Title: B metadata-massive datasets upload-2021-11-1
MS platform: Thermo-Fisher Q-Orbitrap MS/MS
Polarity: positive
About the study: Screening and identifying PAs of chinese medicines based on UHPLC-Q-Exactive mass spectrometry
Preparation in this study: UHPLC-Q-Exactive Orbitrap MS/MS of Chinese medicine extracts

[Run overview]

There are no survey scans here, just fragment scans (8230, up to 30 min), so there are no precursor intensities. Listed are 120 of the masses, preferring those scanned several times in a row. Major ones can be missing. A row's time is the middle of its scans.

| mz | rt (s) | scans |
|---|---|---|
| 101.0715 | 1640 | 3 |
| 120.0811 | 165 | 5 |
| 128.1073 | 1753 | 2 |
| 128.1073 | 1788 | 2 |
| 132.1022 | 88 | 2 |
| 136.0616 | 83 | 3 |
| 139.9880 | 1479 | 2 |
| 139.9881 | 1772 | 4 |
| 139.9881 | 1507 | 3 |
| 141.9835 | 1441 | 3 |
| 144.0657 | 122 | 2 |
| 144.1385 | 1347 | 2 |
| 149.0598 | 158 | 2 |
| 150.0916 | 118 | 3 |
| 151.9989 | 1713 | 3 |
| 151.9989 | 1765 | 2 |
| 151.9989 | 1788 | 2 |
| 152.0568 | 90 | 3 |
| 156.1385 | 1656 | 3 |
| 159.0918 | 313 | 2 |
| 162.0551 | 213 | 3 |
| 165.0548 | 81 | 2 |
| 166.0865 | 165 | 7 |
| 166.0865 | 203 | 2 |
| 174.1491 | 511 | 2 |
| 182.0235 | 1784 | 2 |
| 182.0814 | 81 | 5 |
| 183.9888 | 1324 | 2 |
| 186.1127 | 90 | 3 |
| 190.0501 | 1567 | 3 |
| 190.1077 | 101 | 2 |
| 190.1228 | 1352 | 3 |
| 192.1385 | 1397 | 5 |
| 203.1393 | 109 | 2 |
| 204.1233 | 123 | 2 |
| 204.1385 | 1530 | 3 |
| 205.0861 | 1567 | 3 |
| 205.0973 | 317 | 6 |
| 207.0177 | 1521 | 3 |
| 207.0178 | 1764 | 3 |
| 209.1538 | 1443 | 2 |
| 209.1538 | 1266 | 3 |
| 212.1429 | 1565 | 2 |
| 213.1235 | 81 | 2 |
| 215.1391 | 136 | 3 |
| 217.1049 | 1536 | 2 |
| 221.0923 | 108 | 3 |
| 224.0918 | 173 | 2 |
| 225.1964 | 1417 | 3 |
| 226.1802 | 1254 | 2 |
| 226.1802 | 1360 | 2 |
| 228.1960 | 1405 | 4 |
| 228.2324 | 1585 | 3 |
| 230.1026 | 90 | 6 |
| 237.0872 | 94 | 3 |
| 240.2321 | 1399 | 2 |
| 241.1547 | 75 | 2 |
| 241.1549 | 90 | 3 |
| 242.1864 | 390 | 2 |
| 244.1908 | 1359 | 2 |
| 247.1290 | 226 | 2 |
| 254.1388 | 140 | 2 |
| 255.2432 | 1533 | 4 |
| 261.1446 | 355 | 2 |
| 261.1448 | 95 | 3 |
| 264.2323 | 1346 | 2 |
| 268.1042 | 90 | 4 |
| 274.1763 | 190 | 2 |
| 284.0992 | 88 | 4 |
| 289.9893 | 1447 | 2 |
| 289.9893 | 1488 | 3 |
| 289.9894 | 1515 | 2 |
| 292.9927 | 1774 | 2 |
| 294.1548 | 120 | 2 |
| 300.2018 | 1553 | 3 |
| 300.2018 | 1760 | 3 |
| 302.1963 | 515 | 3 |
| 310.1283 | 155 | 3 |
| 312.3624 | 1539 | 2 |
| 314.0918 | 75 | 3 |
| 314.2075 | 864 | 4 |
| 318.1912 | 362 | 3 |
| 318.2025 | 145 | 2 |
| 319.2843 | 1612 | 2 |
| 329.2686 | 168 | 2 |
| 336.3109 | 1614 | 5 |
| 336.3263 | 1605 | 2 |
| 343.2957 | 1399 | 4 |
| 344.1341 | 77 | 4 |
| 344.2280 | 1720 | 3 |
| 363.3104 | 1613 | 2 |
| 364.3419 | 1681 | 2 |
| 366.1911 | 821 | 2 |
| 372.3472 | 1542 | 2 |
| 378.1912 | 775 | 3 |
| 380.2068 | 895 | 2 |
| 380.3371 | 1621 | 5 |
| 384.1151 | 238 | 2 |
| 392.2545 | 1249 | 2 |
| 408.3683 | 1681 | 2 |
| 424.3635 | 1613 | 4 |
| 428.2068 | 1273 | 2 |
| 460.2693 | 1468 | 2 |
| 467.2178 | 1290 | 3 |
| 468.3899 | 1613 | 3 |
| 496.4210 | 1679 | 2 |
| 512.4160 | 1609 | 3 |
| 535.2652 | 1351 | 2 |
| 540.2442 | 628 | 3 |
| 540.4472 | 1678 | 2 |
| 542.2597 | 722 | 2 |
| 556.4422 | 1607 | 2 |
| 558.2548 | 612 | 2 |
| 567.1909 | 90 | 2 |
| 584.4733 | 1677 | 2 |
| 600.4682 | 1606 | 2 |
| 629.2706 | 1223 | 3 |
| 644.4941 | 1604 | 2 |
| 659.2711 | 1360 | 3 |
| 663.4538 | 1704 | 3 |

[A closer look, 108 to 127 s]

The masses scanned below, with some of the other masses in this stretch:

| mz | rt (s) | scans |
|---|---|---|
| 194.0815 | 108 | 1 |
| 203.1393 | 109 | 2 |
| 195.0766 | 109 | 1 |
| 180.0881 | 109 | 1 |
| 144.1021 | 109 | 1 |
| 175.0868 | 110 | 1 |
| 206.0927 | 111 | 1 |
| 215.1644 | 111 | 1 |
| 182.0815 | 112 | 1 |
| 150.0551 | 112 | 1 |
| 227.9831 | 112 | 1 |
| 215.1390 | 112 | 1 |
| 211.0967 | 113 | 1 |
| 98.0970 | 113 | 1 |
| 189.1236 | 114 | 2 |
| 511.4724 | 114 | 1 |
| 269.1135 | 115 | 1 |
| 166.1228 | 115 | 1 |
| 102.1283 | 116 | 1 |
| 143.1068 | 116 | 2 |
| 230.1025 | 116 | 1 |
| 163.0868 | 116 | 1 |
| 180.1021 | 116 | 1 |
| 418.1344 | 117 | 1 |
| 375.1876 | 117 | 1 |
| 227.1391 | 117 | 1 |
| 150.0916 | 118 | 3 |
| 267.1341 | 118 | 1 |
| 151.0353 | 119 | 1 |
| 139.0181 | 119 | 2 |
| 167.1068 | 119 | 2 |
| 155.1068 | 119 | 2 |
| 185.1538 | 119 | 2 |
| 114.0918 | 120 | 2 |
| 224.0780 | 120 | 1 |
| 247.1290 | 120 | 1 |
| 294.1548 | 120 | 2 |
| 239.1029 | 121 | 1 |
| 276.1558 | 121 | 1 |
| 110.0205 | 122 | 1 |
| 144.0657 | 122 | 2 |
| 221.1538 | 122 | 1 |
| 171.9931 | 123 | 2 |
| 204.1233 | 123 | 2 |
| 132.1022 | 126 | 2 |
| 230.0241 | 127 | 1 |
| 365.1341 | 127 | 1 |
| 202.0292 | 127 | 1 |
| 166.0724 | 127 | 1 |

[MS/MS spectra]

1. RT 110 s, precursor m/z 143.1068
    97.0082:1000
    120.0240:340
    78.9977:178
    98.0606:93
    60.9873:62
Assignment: Best ion formula, uncertain: C8H15O2+. This spectrum alone may not be enough to confirm it. Much of the strong signal is not assigned to this ion.

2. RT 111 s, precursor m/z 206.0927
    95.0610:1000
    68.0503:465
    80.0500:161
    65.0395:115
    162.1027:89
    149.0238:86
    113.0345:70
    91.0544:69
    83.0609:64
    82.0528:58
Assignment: Ion C10H12N3O2+, likely [M+H]+ of C10H11N3O2; structure open. (p = 0.85).
Peak formulas, by exact mass:
  162.1027 C9H12N3+ (CO2 lost)
  113.0345 C4H5N2O2+ (C6H7N lost)
  95.0610 C5H7N2+ (C5H5NO2 lost)
  91.0544 C7H7+ (C3H5N3O2 lost)
  83.0609 C4H7N2+ (C6H5NO2 lost)
  80.0500 C5H6N+ (C5H6N2O2 lost)
  68.0503 C4H6N+ (C6H6N2O2 lost)
  65.0395 C5H5+ (C5H7N3O2 lost)

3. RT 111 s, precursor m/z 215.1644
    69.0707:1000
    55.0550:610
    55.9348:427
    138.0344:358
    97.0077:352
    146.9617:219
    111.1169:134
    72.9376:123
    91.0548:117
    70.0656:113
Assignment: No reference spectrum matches. No formula scored well. By mass alone: 111.1169 C8H15+.

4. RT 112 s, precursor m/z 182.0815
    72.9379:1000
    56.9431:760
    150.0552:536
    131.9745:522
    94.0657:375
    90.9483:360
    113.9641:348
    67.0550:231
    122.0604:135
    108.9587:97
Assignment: Best ion formula, uncertain: C9H12NO3+. Much of the strong signal is not assigned to this ion.

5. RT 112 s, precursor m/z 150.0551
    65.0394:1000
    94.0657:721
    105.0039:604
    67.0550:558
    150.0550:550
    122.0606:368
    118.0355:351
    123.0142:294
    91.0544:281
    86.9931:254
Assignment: Composition C8H8NO2+; not identified further. (p = 1.00).
Peak formulas, by exact mass:
  150.0550 precursor
  122.0606 C7H8NO+ (CO lost)
  94.0657 C6H8N+ (C2O2 lost)
  91.0544 C7H7+ (CHNO2 lost)
  67.0550 C5H7+ (C3HNO2 lost)
  65.0394 C5H5+ (C3H3NO2 lost)

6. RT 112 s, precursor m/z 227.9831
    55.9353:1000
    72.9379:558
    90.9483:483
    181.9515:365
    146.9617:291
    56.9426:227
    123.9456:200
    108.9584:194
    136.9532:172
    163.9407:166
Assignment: Reads as inorganic or metal-containing ion. (p = 0.80)

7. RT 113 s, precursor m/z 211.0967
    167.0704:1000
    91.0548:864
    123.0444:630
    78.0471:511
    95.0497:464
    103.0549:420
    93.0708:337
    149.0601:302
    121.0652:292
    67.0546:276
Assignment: Best ion formula, uncertain: C11H15O4+. This spectrum alone may not be enough to confirm it. (p = 0.69).
Peak formulas, by exact mass:
  167.0704 C9H11O3+ (C2H4O lost)
  149.0601 C9H9O2+ (C2H6O2 lost)
  123.0444 C7H7O2+ (C4H8O2 lost)
  121.0652 C8H9O+ (C3H6O3 lost)
  103.0549 C8H7+ (C3H8O4 lost)
  95.0497 C6H7O+ (C5H8O3 lost)
  93.0708 C7H9+ (C4H6O4 lost)
  91.0548 C7H7+ (C4H8O4 lost)
  78.0471 C6H6+•
  67.0546 C5H7+ (C6H8O4 lost)

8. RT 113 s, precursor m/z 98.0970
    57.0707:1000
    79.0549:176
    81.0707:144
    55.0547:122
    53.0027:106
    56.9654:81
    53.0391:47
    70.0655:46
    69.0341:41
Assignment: Composition C6H12N+; not identified further. (p = 0.91).
Peak formulas, by exact mass:
  81.0707 C6H9+ (NH3 lost)
  70.0655 C4H8N+ (C2H4 lost)
  57.0707 C4H9+ (C2H3N lost)
  55.0547 C4H7+ (C2H5N lost)
  53.0391 C4H5+ (C2H7N lost)

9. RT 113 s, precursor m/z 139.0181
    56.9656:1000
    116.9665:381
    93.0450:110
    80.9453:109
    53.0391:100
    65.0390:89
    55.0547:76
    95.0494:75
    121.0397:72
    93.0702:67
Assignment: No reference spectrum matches. No formula scored well. By mass alone: 65.0390 C5H5+, 55.0547 C4H7+.

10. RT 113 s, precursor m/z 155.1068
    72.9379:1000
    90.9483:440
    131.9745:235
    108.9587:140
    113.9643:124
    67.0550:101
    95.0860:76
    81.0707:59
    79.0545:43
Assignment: Ion C9H15O2+, likely [M+H]+ of C9H14O2; structure open. Much of the strong signal is not assigned to this ion.

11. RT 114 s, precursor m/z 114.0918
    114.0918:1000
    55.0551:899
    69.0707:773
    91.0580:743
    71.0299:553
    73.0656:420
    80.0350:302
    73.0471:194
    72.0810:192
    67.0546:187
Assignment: Composition C6H12NO+; not identified further. (p = 0.99).
Peak formulas, by exact mass:
  114.0918 precursor
  73.0656 C4H9O+ (C2H3N lost)
  72.0810 C4H10N+ (C2H2O lost)
  69.0707 C5H9+ (CH3NO lost)
  67.0546 C5H7+ (CH5NO lost)
  55.0551 C4H7+ (C2H5NO lost)

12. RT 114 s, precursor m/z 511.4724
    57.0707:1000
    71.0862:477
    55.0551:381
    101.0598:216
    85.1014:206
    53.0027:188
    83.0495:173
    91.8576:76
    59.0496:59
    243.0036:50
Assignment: Best ion formula, uncertain: C32H63O4+. (p = 0.75). Class: Fatty Acyls.
Peak formulas, by exact mass:
  101.0598 C5H9O2+
  85.1014 C6H13+
  83.0495 C5H7O+
  71.0862 C5H11+
  59.0496 C3H7O+
  57.0707 C4H9+
  55.0551 C4H7+
  53.0027 C3HO+

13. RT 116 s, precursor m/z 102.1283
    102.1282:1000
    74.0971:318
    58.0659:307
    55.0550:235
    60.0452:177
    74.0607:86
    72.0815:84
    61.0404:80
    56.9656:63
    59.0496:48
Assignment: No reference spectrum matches. No formula scored well. Mass differences fit C2H4 to 74.0971.

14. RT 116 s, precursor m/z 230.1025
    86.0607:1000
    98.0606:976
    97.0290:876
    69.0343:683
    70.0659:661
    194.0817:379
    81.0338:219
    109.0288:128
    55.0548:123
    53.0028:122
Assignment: Composition C10H16NO5+; not identified further. (p = 1.00).
Peak formulas, by exact mass:
  194.0817 C10H12NO3+ (2 H2O lost)
  109.0288 C6H5O2+ (C4H11NO3 lost)
  98.0606 C5H8NO+ (C5H8O4 lost)
  97.0290 C5H5O2+ (C5H11NO3 lost)
  86.0607 C4H8NO+ (C6H8O4 lost)
  81.0338 C5H5O+ (C5H11NO4 lost)
  70.0659 C4H8N+ (C6H8O5 lost)
  69.0343 C4H5O+ (C6H11NO4 lost)
  55.0548 C4H7+ (C6H9NO5 lost)
  53.0028 C3HO+ (C7H15NO4 lost)
Candidates for C10H17NO6 [M+H-H2O]+, with the chance of each:
  1-[(2,3,4,5-tetrahydroxyoxan-2-yl)methyl]pyrrolidin-2-one, O=C1CCCN1CC1(O)OCC(O)C(O)C1O: 0.21
  O=C1CCCN1CC1(O)OC(CO)C(O)C1O (in silico): 0.08
  other: 0.71

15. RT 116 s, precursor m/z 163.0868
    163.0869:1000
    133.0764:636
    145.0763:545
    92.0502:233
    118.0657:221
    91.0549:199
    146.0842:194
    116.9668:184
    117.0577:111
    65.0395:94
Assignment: Ion C9H11N2O+, likely [M+H]+ of C9H10N2O; structure open. (p = 0.95).
Peak formulas, by exact mass:
  163.0869 precursor
  146.0842 C9H10N2+•
  145.0763 C9H9N2+ (H2O lost)
  133.0764 C8H9N2+ (CH2O lost)
  118.0657 C8H8N+ (CH3NO lost)
  117.0577 C8H7N+•
  92.0502 C6H6N+ (C3H5NO lost)
  91.0549 C7H7+ (C2H4N2O lost)
  65.0395 C5H5+ (C4H6N2O lost)

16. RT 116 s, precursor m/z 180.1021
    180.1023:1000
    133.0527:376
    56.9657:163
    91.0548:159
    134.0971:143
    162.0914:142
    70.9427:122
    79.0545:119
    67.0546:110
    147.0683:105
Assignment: Ion C10H14NO2+, likely [M+H]+ of C10H13NO2; structure open. (p = 0.76).
Peak formulas, by exact mass:
  180.1023 precursor
  162.0914 C10H12NO+ (H2O lost)
  147.0683 C9H9NO+•
  134.0971 C9H12N+ (CH2O2 lost)
  133.0527 C8H7NO+•
  91.0548 C7H7+ (C3H7NO2 lost)
  79.0545 C6H7+ (C4H7NO2 lost)
  67.0546 C5H7+ (C5H7NO2 lost)

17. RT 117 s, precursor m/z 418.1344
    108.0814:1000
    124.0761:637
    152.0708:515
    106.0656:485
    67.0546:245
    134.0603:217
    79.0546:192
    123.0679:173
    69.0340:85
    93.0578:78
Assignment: Precursor ion composition C17H24NO11+; no structure assigned.
Peak formulas, by exact mass:
  152.0708 C8H10NO2+
  79.0546 C6H7+
  69.0340 C4H5O+
  67.0546 C5H7+

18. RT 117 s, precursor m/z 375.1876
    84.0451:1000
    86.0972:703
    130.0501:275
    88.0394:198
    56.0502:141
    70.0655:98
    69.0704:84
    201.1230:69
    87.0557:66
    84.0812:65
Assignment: Best ion formula, uncertain: C15H27N4O7+. (p = 0.59).
Peak formulas, by exact mass:
  201.1230 C9H17N2O3+ (C6H10N2O4 lost)
  130.0501 C5H8NO3+
  88.0394 C3H6NO2+
  87.0557 C3H7N2O+
  86.0972 C5H12N+
  84.0812 C5H10N+
  84.0451 C4H6NO+
  70.0655 C4H8N+
  69.0704 C5H9+
  56.0502 C3H6N+
Candidates for C15H26N4O7 [M+H]+, with the chance of each:
  Ile-Asp-Gln, CCC(C)C(N)C(=O)NC(CC(=O)O)C(=O)NC(CCC(N)=O)C(=O)O: 0.16
  Leu-Asp-Gln, CC(C)CC(N)C(=O)NC(CC(=O)O)C(=O)NC(CCC(N)=O)C(=O)O: 0.09
  CC(C)CC(NC(=O)CCC(N)C(=O)O)C(=O)NC(CC(N)=O)C(=O)O: 0.08
  Ile-Asn-Glu, CCC(C)C(N)C(=O)NC(CC(N)=O)C(=O)NC(CCC(=O)O)C(=O)O: 0.04
  Asp-Ile-Gln, CCC(C)C(NC(=O)C(N)CC(=O)O)C(=O)NC(CCC(N)=O)C(=O)O: 0.03
  other: 0.60

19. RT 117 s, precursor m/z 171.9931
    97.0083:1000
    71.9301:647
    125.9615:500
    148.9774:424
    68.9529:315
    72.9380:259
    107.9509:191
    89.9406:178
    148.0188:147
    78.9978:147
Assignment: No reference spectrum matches. No formula scored well.

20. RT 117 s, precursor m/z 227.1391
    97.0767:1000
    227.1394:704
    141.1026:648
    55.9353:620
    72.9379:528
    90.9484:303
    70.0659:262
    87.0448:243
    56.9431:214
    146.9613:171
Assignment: Best ion formula, uncertain: C11H19N2O3+. Another ion of the same compound would help confirm this. (p = 0.61).
Peak formulas, by exact mass:
  227.1394 precursor
  141.1026 C7H13N2O+ (C4H6O2 lost)
  97.0767 C5H9N2+ (C6H10O3 lost)
  87.0448 C4H7O2+ (C7H12N2O lost)
  70.0659 C4H8N+ (C7H11NO3 lost)

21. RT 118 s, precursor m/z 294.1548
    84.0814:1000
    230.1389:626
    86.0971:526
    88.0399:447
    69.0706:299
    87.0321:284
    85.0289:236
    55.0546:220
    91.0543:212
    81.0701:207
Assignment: Ion C12H24NO7+, likely [M+H]+ of C12H23NO7; structure open. (p = 0.95).
Peak formulas, by exact mass:
  230.1389 C11H20NO4+ (CH2O2 + H2O lost)
  91.0543 C7H7+
  88.0399 C3H6NO2+
  86.0971 C5H12N+
  85.0289 C4H5O2+
  84.0814 C5H10N+
  81.0701 C6H9+
  69.0706 C5H9+
  55.0546 C4H7+
Candidates for C12H23NO7 [M+H]+, with the chance of each:
  CC(C)CC(NC(C=O)C(O)C(O)C(O)CO)C(=O)O: 0.14
  CC(C)(C)C(N)C(=O)OCC(=O)C(O)C(O)C(O)CO: 0.11
  CCC(C)C(NC(C=O)C(O)C(O)C(O)CO)C(=O)O (in silico): 0.05
  other: 0.70

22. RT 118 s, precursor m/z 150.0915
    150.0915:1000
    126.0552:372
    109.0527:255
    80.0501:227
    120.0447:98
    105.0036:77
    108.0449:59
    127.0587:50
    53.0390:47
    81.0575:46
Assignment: Composition C9H12NO+; not identified further. (p = 0.96).
Peak formulas, by exact mass:
  150.0915 precursor
  120.0447 C7H6NO+ (C2H6 lost)
  109.0527 C6H7NO+•
  108.0449 C6H6NO+ (C3H6 lost)
  80.0501 C5H6N+ (C4H6O lost)
  53.0390 C4H5+ (C5H7NO lost)

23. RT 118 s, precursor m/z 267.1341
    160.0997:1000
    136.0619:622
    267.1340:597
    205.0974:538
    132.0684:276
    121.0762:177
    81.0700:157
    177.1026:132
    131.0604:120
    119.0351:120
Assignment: Best ion formula, uncertain: C13H19N2O4+. This spectrum alone may not be enough to confirm it. (p = 0.72).
Peak formulas, by exact mass:
  267.1340 precursor
  205.0974 C11H13N2O2+ (C2H6O2 lost)
  177.1026 C10H13N2O+ (C3H6O3 lost)
  160.0997 C10H12N2+•
  132.0684 C8H8N2+•
  131.0604 C8H7N2+ (C5H12O4 lost)
  121.0762 C7H9N2+ (C6H10O4 lost)
  119.0351 C4H7O4+ (C9H12N2 lost)
  81.0700 C6H9+ (C7H10N2O4 lost)
Candidates for C13H18N2O4 [M+H]+, with the chance of each:
  H-Thr-Phe-OH, CC(O)C(N)C(=O)NC(Cc1ccccc1)C(=O)O: 0.48
  other: 0.52

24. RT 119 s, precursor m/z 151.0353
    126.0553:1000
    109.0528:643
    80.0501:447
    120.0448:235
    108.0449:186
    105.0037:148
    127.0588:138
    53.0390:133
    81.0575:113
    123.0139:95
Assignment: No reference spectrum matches. No formula scored well. By mass alone: 53.0390 C4H5+.

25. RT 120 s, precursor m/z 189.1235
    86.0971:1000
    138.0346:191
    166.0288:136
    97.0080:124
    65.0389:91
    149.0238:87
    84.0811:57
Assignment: Ion C8H17N2O3+, likely [M+H]+ of C8H16N2O3; structure open. (p = 0.98). Class: Carboxylic acids and derivatives.
Peak formulas, by exact mass:
  86.0971 C5H12N+ (C3H5NO3 lost)
  84.0811 C5H10N+ (C3H7NO3 lost)
  65.0389 C5H5+

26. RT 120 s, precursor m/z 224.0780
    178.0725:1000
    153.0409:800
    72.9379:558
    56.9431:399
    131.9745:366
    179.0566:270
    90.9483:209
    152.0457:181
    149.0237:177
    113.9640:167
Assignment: Likely N2-Carboxyethyl-guanine, O=C(O)CCNc1nc2nc[nH]c2c(=O)[nH]1 or a close isomer (C8H9N5O3, [M+H]+). (p = 0.71).
Peak formulas, by exact mass:
  179.0566 C7H7N4O2+ (CH3NO lost)
  178.0725 C7H8N5O+ (CH2O2 lost)
  153.0409 C5H5N4O2+ (C3H5NO lost)
  152.0457 C6H6N3O2+ (C2H4N2O lost)
Candidates for C8H9N5O3 [M+H]+, with the chance of each:
  2-[(6-oxo-1,7-dihydropurin-2-yl)amino]propanoic acid, CC(Nc1nc2nc[nH]c2c(=O)[nH]1)C(=O)O: 0.06
  N2-Carboxyethyl-guanine, O=C(O)CCNc1nc2nc[nH]c2c(=O)[nH]1: 0.06
  other: 0.88

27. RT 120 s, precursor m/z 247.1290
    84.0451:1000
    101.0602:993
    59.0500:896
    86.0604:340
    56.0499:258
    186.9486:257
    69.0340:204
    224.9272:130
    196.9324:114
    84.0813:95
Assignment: Composition C10H19N2O5+; not identified further. (p = 1.00). Class: Carboxylic acids and derivatives.
Peak formulas, by exact mass:
  101.0602 C5H9O2+ (C5H10N2O3 lost)
  86.0604 C4H8NO+ (C6H11NO4 lost)
  84.0813 C5H10N+ (C5H9NO5 lost)
  84.0451 C4H6NO+ (C6H13NO4 lost)
  69.0340 C4H5O+ (C6H14N2O4 lost)
  59.0500 C3H7O+ (C7H12N2O4 lost)
  56.0499 C3H6N+ (C7H13NO5 lost)

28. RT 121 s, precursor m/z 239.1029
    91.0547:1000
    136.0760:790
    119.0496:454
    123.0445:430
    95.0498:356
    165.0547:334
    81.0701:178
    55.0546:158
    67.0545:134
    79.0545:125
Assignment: Tentative: Gly-Tyr (C11H14N2O4, [M+H]+), NCC(=O)NC(Cc1ccc(O)cc1)C(=O)O, or a close isomer. (Carboxylic acids and derivatives).
Peak formulas, by exact mass:
  165.0547 C9H9O3+ (C2H6N2O lost)
  136.0760 C8H10NO+ (C3H5NO3 lost)
  123.0445 C7H7O2+ (C4H8N2O2 lost)
  119.0496 C8H7O+ (C3H8N2O3 lost)
  95.0498 C6H7O+ (C5H8N2O3 lost)
  91.0547 C7H7+ (C4H8N2O4 lost)

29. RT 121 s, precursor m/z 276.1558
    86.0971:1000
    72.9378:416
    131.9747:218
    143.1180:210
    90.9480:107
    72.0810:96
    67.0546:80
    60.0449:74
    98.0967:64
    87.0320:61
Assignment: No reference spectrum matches. No formula scored well. By mass alone: 143.1180 C7H15N2O+, 98.0967 C6H12N+, 86.0971 C5H12N+, 72.0810 C4H10N+, 67.0546 C5H7+, 60.0449 C2H6NO+.

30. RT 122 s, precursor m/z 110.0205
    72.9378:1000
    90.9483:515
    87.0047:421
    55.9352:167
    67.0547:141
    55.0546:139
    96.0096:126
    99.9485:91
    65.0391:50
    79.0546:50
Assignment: Reads as inorganic or metal-containing ion. (p = 0.80)

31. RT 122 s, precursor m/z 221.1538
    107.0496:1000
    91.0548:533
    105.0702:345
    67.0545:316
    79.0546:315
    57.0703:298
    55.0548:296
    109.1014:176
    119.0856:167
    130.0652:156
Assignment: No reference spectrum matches. No formula scored well. By mass alone: 119.0856 C9H11+, 109.1014 C8H13+, 107.0496 C7H7O+, 105.0702 C8H9+, 91.0548 C7H7+, 79.0546 C6H7+, 67.0545 C5H7+, 57.0703 C4H9+, 55.0548 C4H7+.

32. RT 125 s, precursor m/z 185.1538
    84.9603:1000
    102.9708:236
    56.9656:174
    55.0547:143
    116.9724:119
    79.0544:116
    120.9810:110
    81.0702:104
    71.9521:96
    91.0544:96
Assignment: Ion C11H21O2+, likely [M+H]+ of C11H20O2; structure open. Much of the strong signal is not assigned to this ion.

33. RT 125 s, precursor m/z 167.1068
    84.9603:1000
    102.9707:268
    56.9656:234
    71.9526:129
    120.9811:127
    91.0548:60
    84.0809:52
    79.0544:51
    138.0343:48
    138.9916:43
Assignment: Best ion formula, uncertain: C10H15O2+. This spectrum alone may not be enough to confirm it. Much of the strong signal is not assigned to this ion.

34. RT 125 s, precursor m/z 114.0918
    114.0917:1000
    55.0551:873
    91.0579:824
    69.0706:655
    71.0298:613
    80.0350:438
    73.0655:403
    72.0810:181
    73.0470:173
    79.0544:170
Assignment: Composition C6H12NO+; not identified further. (p = 0.99).
Peak formulas, by exact mass:
  114.0917 precursor
  79.0544 C6H7+ (H2O + NH3 lost)
  73.0655 C4H9O+ (C2H3N lost)
  72.0810 C4H10N+ (C2H2O lost)
  69.0706 C5H9+ (CH3NO lost)
  55.0551 C4H7+ (C2H5NO lost)

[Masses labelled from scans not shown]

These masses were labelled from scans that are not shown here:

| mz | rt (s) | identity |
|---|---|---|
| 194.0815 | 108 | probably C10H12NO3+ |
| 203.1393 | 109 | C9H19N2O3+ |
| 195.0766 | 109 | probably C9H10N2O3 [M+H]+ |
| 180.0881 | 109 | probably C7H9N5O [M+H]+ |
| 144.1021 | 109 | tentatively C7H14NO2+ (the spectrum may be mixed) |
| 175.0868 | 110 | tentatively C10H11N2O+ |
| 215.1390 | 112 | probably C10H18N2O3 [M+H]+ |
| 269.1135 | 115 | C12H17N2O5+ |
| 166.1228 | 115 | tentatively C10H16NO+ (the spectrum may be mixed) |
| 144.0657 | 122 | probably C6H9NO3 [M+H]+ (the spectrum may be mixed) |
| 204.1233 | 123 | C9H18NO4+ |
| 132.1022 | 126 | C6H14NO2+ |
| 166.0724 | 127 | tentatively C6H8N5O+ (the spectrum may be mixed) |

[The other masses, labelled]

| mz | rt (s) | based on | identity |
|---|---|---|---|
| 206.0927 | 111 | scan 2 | probably C10H11N3O2 [M+H]+ |
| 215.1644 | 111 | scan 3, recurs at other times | no label (perhaps background, or a peak's tail) |
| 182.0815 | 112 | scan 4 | tentatively C9H12NO3+ (the spectrum may be mixed) |
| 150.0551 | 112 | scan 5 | C8H8NO2+ |
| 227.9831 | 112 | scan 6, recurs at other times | probably an inorganic or metal-containing ion (perhaps background, or a peak's tail) |
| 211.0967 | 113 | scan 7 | tentatively C11H15O4+ |
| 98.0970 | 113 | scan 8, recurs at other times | C6H12N+ (perhaps background, or a peak's tail) |
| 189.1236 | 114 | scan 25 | probably C8H16N2O3 [M+H]+ |
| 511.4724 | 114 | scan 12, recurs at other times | tentatively C32H63O4+ (perhaps background, or a peak's tail) |
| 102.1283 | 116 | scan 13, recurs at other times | no label (perhaps background, or a peak's tail) |
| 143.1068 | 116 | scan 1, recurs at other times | tentatively C8H15O2+ (the spectrum may be mixed) (perhaps background, or a peak's tail) |
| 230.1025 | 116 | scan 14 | C10H16NO5+ |
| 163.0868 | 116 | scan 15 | probably C9H10N2O [M+H]+ |
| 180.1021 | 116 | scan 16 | probably C10H13NO2 [M+H]+ |
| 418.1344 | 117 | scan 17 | C17H24NO11+ |
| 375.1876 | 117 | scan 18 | tentatively C15H27N4O7+ |
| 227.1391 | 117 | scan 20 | tentatively C11H19N2O3+ |
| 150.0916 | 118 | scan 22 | C9H12NO+ |
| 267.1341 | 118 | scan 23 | tentatively C13H19N2O4+ |
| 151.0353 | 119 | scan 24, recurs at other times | no label (perhaps background, or a peak's tail) |
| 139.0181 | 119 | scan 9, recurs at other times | no label (perhaps background, or a peak's tail) |
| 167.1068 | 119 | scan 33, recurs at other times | tentatively C10H15O2+ (the spectrum may be mixed) (perhaps background, or a peak's tail) |
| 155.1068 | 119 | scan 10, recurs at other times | probably C9H14O2 [M+H]+ (the spectrum may be mixed) (perhaps background, or a peak's tail) |
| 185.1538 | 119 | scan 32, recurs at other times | probably C11H20O2 [M+H]+ (the spectrum may be mixed) (perhaps background, or a peak's tail) |
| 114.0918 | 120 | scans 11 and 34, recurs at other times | C6H12NO+ (perhaps background, or a peak's tail) |
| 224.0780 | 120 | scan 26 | likely N2-Carboxyethyl-guanine or an isomer, C8H9N5O3 [M+H]+ |
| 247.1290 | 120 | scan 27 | C10H19N2O5+ |
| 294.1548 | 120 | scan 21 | probably C12H23NO7 [M+H]+ |
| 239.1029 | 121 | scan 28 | tentatively Gly-Tyr or an isomer, C11H14N2O4 [M+H]+ |
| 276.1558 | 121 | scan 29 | no label |
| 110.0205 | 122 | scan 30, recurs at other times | probably an inorganic or metal-containing ion (perhaps background, or a peak's tail) |
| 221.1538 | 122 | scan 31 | no label |
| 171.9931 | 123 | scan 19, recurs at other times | no label (perhaps background, or a peak's tail) |
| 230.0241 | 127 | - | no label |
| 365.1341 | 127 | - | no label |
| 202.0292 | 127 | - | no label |